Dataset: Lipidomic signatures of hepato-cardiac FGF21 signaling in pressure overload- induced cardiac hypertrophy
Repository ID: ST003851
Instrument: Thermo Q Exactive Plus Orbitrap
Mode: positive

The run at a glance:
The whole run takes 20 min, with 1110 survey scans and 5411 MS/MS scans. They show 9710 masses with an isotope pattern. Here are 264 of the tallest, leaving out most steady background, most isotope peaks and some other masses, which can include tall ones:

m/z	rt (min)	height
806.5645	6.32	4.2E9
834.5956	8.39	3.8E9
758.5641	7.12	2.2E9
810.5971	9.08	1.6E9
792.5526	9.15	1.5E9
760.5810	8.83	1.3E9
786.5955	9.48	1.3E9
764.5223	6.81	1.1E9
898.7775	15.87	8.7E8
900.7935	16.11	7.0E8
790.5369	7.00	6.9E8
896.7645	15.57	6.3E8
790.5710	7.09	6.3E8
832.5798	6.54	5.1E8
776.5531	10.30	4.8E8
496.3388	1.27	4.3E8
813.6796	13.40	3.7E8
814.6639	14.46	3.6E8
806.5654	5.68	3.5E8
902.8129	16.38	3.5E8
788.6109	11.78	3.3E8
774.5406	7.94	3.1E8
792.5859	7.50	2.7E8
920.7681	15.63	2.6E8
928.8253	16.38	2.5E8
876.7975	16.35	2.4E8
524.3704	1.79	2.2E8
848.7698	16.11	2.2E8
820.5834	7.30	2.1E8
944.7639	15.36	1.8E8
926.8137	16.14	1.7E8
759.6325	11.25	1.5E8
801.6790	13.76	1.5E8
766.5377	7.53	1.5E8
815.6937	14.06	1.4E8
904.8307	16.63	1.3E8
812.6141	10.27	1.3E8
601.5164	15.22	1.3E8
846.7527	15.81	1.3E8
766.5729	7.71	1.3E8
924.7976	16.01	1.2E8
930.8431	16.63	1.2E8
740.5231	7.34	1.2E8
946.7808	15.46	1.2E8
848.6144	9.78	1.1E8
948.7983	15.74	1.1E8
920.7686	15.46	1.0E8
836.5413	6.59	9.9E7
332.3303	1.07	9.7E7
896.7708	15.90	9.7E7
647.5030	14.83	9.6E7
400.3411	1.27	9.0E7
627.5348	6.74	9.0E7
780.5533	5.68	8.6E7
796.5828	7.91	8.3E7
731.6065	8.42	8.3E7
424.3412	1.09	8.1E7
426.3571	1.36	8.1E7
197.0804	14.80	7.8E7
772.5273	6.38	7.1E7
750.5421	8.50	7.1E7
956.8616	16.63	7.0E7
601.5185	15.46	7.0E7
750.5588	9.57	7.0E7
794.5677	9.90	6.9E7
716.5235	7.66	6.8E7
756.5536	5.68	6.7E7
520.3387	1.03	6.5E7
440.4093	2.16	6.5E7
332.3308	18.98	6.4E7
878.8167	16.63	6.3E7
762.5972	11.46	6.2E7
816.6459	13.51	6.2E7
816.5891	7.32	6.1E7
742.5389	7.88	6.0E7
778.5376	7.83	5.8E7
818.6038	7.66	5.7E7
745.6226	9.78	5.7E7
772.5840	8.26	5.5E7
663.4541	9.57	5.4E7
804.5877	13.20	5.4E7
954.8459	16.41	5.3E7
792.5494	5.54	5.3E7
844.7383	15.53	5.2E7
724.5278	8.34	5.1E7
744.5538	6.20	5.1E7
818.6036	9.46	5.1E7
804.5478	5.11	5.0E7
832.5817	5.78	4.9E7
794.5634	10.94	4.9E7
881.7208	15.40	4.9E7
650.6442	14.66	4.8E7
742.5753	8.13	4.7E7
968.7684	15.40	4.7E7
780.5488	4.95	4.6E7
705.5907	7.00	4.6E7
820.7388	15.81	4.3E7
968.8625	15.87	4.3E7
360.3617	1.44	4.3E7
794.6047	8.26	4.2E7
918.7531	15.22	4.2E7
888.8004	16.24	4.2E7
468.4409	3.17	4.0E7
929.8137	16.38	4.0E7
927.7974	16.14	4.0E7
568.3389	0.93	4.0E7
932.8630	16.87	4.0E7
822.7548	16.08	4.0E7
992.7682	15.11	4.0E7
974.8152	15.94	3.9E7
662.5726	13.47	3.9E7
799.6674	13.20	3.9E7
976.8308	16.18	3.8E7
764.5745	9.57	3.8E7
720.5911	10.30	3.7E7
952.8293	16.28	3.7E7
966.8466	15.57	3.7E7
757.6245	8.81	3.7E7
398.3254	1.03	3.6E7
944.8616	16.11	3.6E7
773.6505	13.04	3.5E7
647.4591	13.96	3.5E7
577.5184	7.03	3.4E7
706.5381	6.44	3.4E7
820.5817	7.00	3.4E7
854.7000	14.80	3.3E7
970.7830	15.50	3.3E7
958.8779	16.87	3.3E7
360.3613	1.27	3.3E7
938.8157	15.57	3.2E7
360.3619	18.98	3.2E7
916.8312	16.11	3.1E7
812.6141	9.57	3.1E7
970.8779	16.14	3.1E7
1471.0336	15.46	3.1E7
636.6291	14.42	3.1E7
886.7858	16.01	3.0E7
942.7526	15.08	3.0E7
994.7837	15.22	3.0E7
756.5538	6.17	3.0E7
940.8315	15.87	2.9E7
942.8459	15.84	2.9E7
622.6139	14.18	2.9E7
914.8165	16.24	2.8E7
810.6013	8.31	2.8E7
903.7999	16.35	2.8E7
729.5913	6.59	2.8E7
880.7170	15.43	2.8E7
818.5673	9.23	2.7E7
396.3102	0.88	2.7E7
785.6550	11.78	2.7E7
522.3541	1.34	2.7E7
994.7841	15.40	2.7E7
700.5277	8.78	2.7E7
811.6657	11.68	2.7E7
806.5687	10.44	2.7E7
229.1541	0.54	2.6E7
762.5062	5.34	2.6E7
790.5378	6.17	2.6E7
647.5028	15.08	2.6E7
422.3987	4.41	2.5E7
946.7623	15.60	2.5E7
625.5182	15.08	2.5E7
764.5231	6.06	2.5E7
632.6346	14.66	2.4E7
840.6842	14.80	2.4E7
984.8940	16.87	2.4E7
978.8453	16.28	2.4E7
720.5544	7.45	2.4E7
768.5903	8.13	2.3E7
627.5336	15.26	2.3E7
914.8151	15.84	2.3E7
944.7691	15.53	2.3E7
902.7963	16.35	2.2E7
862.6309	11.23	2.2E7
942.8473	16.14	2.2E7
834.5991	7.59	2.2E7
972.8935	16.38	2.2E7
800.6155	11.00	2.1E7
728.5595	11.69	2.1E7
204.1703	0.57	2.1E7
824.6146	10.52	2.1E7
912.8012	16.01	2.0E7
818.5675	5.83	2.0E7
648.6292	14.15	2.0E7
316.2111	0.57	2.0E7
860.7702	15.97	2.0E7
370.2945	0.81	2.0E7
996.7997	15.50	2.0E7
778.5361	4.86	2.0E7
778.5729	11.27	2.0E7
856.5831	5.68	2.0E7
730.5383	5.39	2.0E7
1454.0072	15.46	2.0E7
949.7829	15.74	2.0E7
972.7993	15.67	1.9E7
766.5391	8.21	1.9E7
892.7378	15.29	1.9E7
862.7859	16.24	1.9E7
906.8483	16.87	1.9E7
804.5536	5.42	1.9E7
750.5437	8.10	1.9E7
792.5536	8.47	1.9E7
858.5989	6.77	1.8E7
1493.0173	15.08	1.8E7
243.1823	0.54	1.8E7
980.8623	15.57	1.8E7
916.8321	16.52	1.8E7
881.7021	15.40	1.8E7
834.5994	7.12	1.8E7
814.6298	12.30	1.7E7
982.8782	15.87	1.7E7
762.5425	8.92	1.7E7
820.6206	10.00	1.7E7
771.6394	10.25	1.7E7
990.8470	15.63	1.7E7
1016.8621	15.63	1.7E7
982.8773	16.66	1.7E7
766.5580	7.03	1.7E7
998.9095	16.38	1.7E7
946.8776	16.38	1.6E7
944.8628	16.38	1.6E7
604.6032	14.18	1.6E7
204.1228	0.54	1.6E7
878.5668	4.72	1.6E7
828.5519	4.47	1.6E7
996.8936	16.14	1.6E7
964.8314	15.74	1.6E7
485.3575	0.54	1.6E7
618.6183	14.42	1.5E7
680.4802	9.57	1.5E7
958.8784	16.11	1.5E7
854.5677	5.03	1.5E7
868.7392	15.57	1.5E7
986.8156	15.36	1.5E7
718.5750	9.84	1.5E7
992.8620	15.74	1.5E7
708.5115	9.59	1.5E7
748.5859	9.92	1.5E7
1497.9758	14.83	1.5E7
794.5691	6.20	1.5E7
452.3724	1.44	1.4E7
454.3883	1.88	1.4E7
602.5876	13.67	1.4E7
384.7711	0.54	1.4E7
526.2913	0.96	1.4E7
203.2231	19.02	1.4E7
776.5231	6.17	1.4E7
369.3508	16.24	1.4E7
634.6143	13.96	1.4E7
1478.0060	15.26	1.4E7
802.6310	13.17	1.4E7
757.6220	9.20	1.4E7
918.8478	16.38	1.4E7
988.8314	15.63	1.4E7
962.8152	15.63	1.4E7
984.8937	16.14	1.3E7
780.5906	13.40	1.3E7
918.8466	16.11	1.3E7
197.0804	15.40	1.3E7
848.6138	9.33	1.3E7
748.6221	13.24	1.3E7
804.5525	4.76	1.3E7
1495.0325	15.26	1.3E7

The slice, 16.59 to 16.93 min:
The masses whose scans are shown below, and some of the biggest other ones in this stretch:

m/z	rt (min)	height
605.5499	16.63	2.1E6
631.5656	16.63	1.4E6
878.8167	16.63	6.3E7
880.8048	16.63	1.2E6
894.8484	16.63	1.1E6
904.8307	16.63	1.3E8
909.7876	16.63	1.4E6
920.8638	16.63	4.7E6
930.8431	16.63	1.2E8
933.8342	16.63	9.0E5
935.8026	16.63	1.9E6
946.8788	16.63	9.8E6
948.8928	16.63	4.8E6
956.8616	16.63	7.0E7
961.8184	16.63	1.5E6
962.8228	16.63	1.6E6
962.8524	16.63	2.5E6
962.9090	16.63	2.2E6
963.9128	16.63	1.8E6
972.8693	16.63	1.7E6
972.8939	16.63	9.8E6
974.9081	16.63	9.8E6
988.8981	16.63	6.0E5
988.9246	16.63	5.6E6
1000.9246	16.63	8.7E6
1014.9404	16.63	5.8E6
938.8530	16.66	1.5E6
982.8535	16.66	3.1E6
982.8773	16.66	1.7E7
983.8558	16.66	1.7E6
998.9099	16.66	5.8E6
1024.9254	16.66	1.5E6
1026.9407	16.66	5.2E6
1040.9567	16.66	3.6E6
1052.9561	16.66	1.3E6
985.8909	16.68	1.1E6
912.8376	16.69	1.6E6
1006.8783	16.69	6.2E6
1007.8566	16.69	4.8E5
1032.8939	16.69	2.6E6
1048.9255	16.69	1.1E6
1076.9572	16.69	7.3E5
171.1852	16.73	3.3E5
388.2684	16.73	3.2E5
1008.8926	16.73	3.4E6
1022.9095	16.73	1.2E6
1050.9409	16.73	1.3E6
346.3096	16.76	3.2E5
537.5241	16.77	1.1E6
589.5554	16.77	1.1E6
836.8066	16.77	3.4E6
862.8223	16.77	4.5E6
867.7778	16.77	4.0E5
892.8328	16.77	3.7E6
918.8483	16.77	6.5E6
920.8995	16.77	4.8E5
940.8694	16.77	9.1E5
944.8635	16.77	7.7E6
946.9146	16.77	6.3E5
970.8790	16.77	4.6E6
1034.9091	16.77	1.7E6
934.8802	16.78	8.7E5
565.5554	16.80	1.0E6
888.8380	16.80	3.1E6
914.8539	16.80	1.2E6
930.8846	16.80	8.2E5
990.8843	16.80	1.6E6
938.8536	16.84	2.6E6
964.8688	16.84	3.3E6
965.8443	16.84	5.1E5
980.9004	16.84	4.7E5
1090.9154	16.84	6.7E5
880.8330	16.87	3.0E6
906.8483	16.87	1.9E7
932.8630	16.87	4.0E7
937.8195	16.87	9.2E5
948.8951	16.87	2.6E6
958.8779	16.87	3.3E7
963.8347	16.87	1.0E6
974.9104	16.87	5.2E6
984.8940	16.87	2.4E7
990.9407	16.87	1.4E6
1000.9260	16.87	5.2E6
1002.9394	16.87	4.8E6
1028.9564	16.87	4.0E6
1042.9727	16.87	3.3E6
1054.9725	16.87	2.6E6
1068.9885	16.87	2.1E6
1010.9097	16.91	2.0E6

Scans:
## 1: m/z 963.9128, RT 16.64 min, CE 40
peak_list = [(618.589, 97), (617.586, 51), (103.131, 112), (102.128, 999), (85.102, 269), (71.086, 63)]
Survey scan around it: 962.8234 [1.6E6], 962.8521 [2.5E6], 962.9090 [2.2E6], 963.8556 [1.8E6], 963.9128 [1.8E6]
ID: Composition C61H120NO6+; not identified further. Class: Glycerolipids. The selected precursor is its M+1 isotope peak. The spectrum may be mixed.

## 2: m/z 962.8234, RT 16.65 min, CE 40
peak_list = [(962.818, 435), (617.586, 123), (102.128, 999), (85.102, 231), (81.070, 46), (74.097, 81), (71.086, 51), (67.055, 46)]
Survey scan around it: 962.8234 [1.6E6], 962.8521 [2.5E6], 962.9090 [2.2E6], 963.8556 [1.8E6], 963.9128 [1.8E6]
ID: By mass alone: 102.128 C6H16N+, 85.102 C6H13+, 74.097 C4H12N+, 71.086 C5H11+. The spectrum may be mixed.

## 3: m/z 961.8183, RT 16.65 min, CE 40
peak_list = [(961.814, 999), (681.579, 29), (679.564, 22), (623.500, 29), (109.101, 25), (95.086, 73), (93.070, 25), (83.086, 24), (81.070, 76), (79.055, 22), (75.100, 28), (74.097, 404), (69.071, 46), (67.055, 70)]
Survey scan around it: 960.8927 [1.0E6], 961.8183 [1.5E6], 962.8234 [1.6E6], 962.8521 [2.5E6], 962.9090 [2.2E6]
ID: By mass alone: 109.101 C8H13+, 95.086 C7H11+, 93.070 C7H9+, 83.086 C6H11+, 81.070 C6H9+, 79.055 C6H7+, 74.097 C4H12N+, 69.071 C5H9+, 67.055 C5H7+.

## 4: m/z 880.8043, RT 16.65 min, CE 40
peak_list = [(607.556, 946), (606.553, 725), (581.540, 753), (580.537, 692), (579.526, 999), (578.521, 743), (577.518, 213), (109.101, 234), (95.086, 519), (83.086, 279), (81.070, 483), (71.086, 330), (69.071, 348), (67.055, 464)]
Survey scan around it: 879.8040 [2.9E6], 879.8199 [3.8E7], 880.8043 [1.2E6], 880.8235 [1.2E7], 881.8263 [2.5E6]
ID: By mass alone: 109.101 C8H13+, 95.086 C7H11+, 83.086 C6H11+, 81.070 C6H9+, 71.086 C5H11+, 69.071 C5H9+, 67.055 C5H7+. The spectrum may be mixed.

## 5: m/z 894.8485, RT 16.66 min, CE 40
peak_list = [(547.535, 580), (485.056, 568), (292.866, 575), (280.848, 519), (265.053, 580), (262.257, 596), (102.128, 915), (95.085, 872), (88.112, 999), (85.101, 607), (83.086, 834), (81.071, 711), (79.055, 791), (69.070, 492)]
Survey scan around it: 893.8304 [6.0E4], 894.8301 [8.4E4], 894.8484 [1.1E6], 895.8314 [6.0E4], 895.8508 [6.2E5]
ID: Best ion formula, uncertain: C56H112NO6+. Class: Glycerolipids.
Peak formulas, by exact mass:
  m/z 69.070 C5H9+
  m/z 79.055 C6H7+
  m/z 81.071 C6H9+
  m/z 83.086 C6H11+
  m/z 85.101 C6H13+
  m/z 95.085 C7H11+

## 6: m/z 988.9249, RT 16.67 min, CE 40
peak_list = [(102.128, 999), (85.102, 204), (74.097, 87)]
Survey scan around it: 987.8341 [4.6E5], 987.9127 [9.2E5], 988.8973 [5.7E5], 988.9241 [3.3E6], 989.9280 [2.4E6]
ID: Best ion formula, uncertain: C63H122NO6+.
Peak formulas, by exact mass:
  m/z 85.102 C6H13+

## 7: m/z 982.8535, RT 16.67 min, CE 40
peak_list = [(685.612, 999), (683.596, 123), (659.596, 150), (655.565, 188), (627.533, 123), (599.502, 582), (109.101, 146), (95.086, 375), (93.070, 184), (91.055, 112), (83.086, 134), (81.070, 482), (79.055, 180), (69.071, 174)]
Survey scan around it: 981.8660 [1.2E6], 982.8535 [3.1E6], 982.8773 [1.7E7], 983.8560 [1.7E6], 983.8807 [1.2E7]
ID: By mass alone: 109.101 C8H13+, 95.086 C7H11+, 93.070 C7H9+, 91.055 C7H7+, 83.086 C6H11+, 81.070 C6H9+, 79.055 C6H7+, 69.071 C5H9+. The spectrum may be mixed.

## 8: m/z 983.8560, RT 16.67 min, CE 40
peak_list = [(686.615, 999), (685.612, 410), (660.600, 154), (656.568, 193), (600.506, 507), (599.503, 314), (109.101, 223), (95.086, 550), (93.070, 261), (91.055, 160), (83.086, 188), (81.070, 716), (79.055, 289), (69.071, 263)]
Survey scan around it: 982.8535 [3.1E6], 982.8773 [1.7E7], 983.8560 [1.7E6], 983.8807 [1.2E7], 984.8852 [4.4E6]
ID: By mass alone: 109.101 C8H13+, 95.086 C7H11+, 93.070 C7H9+, 91.055 C7H7+, 83.086 C6H11+, 81.070 C6H9+, 79.055 C6H7+, 69.071 C5H9+. Commonly read as 91.055 (benzyl or tropylium), though other structures fit. The spectrum may be mixed.

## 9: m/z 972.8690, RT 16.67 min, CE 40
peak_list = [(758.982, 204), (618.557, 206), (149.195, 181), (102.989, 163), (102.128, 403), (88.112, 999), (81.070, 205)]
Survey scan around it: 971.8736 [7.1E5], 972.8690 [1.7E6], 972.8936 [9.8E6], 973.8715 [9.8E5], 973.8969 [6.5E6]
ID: By mass alone: 102.128 C6H16N+, 88.112 C5H14N+, 81.070 C6H9+. The spectrum may be mixed.

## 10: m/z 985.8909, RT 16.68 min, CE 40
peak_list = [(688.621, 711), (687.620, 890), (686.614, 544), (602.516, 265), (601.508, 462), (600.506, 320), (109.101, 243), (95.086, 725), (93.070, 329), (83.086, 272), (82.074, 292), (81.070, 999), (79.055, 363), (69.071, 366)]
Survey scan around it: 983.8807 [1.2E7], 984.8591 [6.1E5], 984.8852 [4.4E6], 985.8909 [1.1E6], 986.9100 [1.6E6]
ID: Best ion formula, uncertain: C62H117N2O6+. This ion alone may not settle the call.
Peak formulas, by exact mass:
  m/z 69.071 C5H9+
  m/z 79.055 C6H7+
  m/z 81.070 C6H9+
  m/z 83.086 C6H11+
  m/z 93.070 C7H9+
  m/z 95.086 C7H11+
  m/z 109.101 C8H13+
  m/z 601.508 C38H67NO4+•
  m/z 602.516 C38H68NO4+
  m/z 686.614 C44H80NO4+
  m/z 687.620 C44H81NO4+•

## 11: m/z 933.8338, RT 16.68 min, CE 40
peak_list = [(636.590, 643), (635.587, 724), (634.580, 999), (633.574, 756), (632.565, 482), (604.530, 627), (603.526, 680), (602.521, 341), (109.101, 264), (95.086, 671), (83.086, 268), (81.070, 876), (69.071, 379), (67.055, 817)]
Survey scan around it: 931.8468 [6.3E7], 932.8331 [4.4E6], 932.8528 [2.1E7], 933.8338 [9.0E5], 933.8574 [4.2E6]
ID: By mass alone: 109.101 C8H13+, 95.086 C7H11+, 83.086 C6H11+, 81.070 C6H9+, 69.071 C5H9+, 67.055 C5H7+. The spectrum may be mixed.

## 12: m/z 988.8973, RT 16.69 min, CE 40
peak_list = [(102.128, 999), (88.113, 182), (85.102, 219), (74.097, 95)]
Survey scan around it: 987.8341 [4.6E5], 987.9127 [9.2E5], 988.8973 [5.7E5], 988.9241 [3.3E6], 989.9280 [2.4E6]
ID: By mass alone: 102.128 C6H16N+, 88.113 C5H14N+, 85.102 C6H13+, 74.097 C4H12N+. The spectrum may be mixed.

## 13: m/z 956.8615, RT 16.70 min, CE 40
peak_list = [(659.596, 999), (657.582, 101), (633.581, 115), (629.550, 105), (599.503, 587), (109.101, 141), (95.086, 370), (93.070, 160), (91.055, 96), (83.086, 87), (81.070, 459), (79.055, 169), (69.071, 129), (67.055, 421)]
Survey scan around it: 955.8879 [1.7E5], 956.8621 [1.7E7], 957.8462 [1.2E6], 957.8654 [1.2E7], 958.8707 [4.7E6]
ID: [M+NH4]+ of TG 58:4, C61H110O6 (rule-based lipid annotation).
Peak formulas, by exact mass:
  m/z 67.055 C5H7+
  m/z 69.071 C5H9+
  m/z 79.055 C6H7+
  m/z 81.070 C6H9+
  m/z 83.086 C6H11+
  m/z 91.055 C7H7+
  m/z 93.070 C7H9+
  m/z 95.086 C7H11+
  m/z 109.101 C8H13+
  m/z 599.503 C39H67O4+
  m/z 629.550 C41H73O4+
  m/z 633.581 C41H77O4+
  m/z 657.582 C43H77O4+
  m/z 659.596 C43H79O4+

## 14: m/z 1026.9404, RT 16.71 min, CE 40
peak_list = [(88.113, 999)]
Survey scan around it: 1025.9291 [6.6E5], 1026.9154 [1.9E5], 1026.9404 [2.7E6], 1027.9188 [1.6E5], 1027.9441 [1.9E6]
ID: Best ion formula, uncertain: C66H124NO6+.

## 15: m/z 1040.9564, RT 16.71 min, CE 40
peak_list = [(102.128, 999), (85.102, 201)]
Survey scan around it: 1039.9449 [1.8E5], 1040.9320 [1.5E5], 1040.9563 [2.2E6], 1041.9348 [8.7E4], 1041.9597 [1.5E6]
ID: Best ion formula, uncertain: C67H126NO6+.
Peak formulas, by exact mass:
  m/z 85.102 C6H13+

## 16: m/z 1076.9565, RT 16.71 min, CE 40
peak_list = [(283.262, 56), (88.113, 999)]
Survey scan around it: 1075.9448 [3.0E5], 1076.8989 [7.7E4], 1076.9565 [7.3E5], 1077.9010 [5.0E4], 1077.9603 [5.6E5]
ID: Best ion formula, uncertain: C68H127NNaO6+. This ion alone may not settle the call.
Peak formulas, by exact mass:
  m/z 88.113 C5H14N+

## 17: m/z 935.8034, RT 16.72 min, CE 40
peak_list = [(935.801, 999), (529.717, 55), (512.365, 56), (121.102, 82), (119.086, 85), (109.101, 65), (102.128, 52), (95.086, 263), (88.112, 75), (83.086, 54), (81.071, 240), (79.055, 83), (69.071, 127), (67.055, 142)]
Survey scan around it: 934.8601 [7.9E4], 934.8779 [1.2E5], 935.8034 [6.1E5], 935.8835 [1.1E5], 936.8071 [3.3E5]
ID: Best ion formula, uncertain: C59H108NaO6+.
Peak formulas, by exact mass:
  m/z 67.055 C5H7+
  m/z 69.071 C5H9+
  m/z 79.055 C6H7+
  m/z 81.071 C6H9+
  m/z 83.086 C6H11+
  m/z 95.086 C7H11+
  m/z 109.101 C8H13+
  m/z 119.086 C9H11+
  m/z 121.102 C9H13+
  m/z 935.801 C59H108NaO6+ precursor

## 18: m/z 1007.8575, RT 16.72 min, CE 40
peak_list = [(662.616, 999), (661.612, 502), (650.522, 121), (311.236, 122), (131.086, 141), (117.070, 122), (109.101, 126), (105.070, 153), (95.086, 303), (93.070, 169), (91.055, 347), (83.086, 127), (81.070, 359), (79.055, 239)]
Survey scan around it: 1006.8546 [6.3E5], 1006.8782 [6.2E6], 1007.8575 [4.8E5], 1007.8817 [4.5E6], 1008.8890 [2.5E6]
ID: By mass alone: 131.086 C10H11+, 117.070 C9H9+, 109.101 C8H13+, 105.070 C8H9+, 95.086 C7H11+, 93.070 C7H9+, 91.055 C7H7+, 83.086 C6H11+, 81.070 C6H9+, 79.055 C6H7+. Commonly read as 91.055 (benzyl or tropylium), though other structures fit. The spectrum may be mixed.

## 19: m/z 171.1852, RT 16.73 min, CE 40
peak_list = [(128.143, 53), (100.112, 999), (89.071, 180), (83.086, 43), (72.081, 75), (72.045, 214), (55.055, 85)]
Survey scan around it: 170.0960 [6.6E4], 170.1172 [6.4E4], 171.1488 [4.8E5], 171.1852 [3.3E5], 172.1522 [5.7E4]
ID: C10H23N2+; most likely C10H22N2 as [M+H]+. No structure assigned. The spectrum may be mixed.
Peak formulas, by exact mass:
  m/z 55.055 C4H7+
  m/z 72.081 C4H10N+
  m/z 83.086 C6H11+
  m/z 100.112 C6H14N+
  m/z 128.143 C8H18N+

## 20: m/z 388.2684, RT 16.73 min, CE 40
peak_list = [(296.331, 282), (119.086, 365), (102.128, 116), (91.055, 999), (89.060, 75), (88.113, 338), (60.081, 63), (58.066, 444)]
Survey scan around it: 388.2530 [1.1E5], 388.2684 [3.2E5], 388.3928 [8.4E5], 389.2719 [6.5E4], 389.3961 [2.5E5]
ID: Formula candidates: C20H38NO6+, score 0.82. If C20H38NO6+: fragment formulas: 119.086 C9H11+, 102.128 C6H16N+, 91.055 C7H7+, 89.060 C4H9O2+, 88.113 C5H14N+, 60.081 C3H10N+, 58.066 C3H8N+. The spectrum may be mixed.

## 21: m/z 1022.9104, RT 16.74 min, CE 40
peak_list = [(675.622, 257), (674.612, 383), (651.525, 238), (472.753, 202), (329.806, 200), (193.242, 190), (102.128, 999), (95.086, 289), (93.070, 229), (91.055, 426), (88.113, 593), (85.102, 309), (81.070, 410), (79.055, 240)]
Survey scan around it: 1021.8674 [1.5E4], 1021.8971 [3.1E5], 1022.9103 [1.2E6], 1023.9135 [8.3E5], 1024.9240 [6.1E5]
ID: Best ion formula, uncertain: C66H120NO6+.
Peak formulas, by exact mass:
  m/z 79.055 C6H7+
  m/z 81.070 C6H9+
  m/z 85.102 C6H13+
  m/z 91.055 C7H7+
  m/z 93.070 C7H9+
  m/z 95.086 C7H11+
  m/z 651.525 C42H69NO4+•
  m/z 674.612 C43H80NO4+
  m/z 675.622 C43H81NO4+•

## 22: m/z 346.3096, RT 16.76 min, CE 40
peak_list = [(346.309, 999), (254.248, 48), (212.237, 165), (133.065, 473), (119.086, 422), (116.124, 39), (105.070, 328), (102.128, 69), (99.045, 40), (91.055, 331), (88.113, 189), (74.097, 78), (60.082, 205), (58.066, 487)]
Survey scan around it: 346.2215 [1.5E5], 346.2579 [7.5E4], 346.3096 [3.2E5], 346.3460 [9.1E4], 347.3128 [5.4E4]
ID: Formula candidates: C23H40NO+, score 0.93. If right, neutral C23H39NO, [M+H]+. If C23H40NO+: peaks explained: 254.248 C16H32NO+, 212.237 C14H30N+, 133.065 C9H9O+, 119.086 C9H11+, 105.070 C8H9+, 102.128 C6H16N+, 91.055 C7H7+, 88.113 C5H14N+, 74.097 C4H12N+, 60.082 C3H10N+, 58.066 C3H8N+. The spectrum may be mixed.

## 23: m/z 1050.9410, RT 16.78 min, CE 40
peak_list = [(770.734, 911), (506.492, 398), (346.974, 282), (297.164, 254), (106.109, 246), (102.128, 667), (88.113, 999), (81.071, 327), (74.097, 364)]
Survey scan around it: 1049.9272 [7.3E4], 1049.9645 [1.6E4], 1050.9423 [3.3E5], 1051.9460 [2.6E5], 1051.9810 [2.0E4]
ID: Best ion formula, uncertain: C68H124NO6+. A better scan would help confirm this.
Peak formulas, by exact mass:
  m/z 81.071 C6H9+
  m/z 297.164 C23H21+
  m/z 506.492 C33H64NO2+

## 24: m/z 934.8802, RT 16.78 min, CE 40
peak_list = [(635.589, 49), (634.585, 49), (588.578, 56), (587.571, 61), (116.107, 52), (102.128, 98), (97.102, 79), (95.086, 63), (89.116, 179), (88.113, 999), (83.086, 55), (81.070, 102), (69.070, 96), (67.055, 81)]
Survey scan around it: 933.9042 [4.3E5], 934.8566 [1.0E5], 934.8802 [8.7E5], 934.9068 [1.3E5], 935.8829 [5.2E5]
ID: Best ion formula, uncertain: C59H116NO6+.
Peak formulas, by exact mass:
  m/z 67.055 C5H7+
  m/z 69.070 C5H9+
  m/z 81.070 C6H9+
  m/z 83.086 C6H11+
  m/z 95.086 C7H11+
  m/z 97.102 C7H13+

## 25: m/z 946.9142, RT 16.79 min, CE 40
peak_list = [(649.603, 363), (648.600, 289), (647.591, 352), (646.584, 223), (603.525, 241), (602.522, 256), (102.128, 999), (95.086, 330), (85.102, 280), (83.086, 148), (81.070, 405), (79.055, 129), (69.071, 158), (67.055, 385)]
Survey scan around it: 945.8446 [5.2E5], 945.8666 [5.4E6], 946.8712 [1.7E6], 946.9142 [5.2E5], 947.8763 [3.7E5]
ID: Best ion formula, uncertain: C61H120NO5+. This ion alone may not settle the call. The spectrum may be mixed.
Peak formulas, by exact mass:
  m/z 67.055 C5H7+
  m/z 69.071 C5H9+
  m/z 79.055 C6H7+
  m/z 81.070 C6H9+
  m/z 83.086 C6H11+
  m/z 85.102 C6H13+
  m/z 95.086 C7H11+
  m/z 102.128 C6H16N+
  m/z 647.591 C41H77NO4+•

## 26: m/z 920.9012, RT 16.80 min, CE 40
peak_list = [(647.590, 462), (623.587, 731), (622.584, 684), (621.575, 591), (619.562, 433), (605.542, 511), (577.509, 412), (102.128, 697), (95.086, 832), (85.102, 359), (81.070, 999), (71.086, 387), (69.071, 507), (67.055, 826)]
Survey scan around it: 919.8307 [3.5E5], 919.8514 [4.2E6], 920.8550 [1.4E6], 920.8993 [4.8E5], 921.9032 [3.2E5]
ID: Best ion formula, uncertain: C59H118NO5+. The spectrum may be mixed.
Peak formulas, by exact mass:
  m/z 67.055 C5H7+
  m/z 69.071 C5H9+
  m/z 71.086 C5H11+
  m/z 81.070 C6H9+
  m/z 85.102 C6H13+
  m/z 95.086 C7H11+

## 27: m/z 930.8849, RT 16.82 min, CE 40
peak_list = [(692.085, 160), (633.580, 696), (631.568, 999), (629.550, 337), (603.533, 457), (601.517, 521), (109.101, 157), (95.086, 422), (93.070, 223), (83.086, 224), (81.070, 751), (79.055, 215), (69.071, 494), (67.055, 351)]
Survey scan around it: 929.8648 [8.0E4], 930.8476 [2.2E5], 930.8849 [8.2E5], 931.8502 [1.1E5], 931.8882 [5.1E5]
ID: By mass alone: 109.101 C8H13+, 95.086 C7H11+, 93.070 C7H9+, 83.086 C6H11+, 81.070 C6H9+, 79.055 C6H7+, 69.071 C5H9+, 67.055 C5H7+.

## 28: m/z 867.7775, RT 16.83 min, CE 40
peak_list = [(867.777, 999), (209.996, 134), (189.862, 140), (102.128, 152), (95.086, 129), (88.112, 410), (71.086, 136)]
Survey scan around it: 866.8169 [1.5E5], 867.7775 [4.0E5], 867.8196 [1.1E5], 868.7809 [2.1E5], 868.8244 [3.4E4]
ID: Composition C55H104NaO5+; not identified further. This ion alone may not settle the call.

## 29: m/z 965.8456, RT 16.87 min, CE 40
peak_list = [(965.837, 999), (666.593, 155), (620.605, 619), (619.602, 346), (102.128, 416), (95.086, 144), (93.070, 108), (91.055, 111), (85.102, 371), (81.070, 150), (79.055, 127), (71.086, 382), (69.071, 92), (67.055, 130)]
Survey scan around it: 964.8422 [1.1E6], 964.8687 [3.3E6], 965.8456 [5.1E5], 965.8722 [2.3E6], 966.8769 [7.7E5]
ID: By mass alone: 102.128 C6H16N+, 95.086 C7H11+, 93.070 C7H9+, 91.055 C7H7+, 85.102 C6H13+, 81.070 C6H9+, 79.055 C6H7+, 71.086 C5H11+, 69.071 C5H9+, 67.055 C5H7+. Commonly read as 91.055 (benzyl or tropylium), though other structures fit. The spectrum may be mixed.

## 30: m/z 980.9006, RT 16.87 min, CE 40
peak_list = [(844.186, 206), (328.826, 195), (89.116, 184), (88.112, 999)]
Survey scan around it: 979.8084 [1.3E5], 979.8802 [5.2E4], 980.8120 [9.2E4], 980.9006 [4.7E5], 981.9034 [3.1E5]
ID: Best ion formula, uncertain: C64H118NO5+. This ion alone may not settle the call.
Peak formulas, by exact mass:
  m/z 88.112 C5H14N+

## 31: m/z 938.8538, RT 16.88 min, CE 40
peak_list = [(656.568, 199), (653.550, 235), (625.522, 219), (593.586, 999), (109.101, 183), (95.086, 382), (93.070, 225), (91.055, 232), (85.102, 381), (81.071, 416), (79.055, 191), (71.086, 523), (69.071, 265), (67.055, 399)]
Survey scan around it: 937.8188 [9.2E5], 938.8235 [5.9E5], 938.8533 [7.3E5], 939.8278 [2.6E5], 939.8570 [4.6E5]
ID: Best ion formula, uncertain: C61H112NO5+. This ion alone may not settle the call.
Peak formulas, by exact mass:
  m/z 67.055 C5H7+
  m/z 69.071 C5H9+
  m/z 71.086 C5H11+
  m/z 79.055 C6H7+
  m/z 81.071 C6H9+
  m/z 85.102 C6H13+
  m/z 91.055 C7H7+
  m/z 93.070 C7H9+
  m/z 95.086 C7H11+
  m/z 109.101 C8H13+
  m/z 593.586 C39H77O3+
  m/z 625.522 C41H69O4+
  m/z 653.550 C43H73O4+

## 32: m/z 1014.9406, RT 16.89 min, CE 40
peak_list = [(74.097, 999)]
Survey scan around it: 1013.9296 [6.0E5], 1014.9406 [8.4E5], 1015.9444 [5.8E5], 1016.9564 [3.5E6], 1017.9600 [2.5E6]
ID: Composition C65H124NO6+; not identified further. Class: Glycerolipids. A better scan would help confirm this.

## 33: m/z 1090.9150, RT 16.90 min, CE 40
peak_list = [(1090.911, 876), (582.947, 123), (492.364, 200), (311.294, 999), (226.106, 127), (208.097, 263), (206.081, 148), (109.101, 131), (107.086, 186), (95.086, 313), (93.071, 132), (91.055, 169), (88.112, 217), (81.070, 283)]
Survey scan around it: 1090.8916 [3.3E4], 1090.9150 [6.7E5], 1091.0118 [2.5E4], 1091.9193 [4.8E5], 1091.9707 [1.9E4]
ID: By mass alone: 109.101 C8H13+, 107.086 C8H11+, 95.086 C7H11+, 93.071 C7H9+, 91.055 C7H7+, 88.112 C5H14N+, 81.070 C6H9+. Commonly read as 91.055 (benzyl or tropylium), though other structures fit.

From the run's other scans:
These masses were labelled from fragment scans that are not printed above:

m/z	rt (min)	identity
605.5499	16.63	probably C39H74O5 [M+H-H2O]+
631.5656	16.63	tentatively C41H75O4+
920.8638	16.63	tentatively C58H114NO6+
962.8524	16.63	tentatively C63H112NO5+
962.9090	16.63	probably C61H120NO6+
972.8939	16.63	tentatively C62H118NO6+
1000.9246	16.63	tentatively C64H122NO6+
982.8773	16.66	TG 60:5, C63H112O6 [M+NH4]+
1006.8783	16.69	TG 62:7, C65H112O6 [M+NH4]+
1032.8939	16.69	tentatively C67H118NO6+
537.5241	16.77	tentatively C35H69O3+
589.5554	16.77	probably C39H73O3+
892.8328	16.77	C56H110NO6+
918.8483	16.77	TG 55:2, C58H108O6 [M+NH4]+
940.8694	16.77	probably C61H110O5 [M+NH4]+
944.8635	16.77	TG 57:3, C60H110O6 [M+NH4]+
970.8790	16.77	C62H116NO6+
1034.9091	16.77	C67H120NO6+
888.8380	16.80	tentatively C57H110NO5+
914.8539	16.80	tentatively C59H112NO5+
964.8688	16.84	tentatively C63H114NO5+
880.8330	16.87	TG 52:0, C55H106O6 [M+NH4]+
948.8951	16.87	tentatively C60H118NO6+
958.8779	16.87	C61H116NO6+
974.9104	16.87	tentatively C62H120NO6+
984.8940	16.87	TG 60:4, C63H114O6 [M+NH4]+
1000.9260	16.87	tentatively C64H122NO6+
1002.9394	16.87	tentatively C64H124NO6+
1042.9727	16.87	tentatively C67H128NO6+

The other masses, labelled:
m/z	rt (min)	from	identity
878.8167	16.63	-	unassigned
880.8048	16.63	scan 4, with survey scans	probably an isotope peak of 879.8035
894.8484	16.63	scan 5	tentatively C56H112NO6+
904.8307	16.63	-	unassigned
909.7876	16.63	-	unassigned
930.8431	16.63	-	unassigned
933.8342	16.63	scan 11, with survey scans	probably an isotope peak of 930.8431
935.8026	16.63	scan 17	tentatively C59H108NaO6+
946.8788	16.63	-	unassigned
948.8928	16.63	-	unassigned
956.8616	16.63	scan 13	TG 58:4, C61H110O6 [M+NH4]+
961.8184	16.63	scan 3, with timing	probably [M+Na]+ of the molecule that gives 956.8616 (TG 58:4)
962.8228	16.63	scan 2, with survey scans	probably an isotope peak of 961.8184
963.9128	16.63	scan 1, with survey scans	probably an isotope peak of 962.9090
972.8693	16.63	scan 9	unassigned
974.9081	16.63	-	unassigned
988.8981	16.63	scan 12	unassigned
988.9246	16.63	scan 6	tentatively C63H122NO6+
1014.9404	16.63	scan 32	probably C65H124NO6+
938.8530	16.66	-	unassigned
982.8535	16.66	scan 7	unassigned
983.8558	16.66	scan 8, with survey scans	probably an isotope peak of 982.8535
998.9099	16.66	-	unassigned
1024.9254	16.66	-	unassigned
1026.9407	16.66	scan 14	tentatively C66H124NO6+
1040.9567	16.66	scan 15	tentatively C67H126NO6+
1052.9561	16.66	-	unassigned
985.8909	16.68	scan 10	tentatively C62H117N2O6+
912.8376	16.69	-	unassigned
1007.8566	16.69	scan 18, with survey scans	probably an isotope peak of 1006.8522
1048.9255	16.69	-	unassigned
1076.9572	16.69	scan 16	tentatively C68H127NNaO6+
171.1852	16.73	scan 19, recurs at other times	probably C10H22N2 [M+H]+ (the spectrum may be mixed) (perhaps background, or a peak's tail)
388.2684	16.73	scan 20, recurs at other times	unassigned (perhaps background, or a peak's tail)
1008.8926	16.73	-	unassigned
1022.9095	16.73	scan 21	tentatively C66H120NO6+
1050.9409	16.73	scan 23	tentatively C68H124NO6+
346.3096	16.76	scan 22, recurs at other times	unassigned (perhaps background, or a peak's tail)
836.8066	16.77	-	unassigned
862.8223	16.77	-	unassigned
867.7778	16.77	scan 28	probably C55H104NaO5+
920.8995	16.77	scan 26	tentatively C59H118NO5+ (the spectrum may be mixed)
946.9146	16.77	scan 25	tentatively C61H120NO5+ (the spectrum may be mixed)
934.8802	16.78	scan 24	tentatively C59H116NO6+
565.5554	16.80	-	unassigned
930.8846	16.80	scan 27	unassigned
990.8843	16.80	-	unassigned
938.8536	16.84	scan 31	tentatively C61H112NO5+
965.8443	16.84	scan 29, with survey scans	probably an isotope peak of 963.8347
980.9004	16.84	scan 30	tentatively C64H118NO5+
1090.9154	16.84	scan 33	unassigned
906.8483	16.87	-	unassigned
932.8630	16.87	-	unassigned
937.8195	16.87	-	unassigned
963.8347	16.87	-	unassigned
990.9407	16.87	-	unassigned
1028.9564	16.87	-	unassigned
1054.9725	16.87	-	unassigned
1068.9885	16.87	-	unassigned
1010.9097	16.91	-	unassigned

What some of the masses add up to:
- At 16.63 min, 2 masses probably come from one molecule, TG 58:4 (C61H110O6): 956.8616 [M+NH4]+ and 961.8184 [M+Na]+.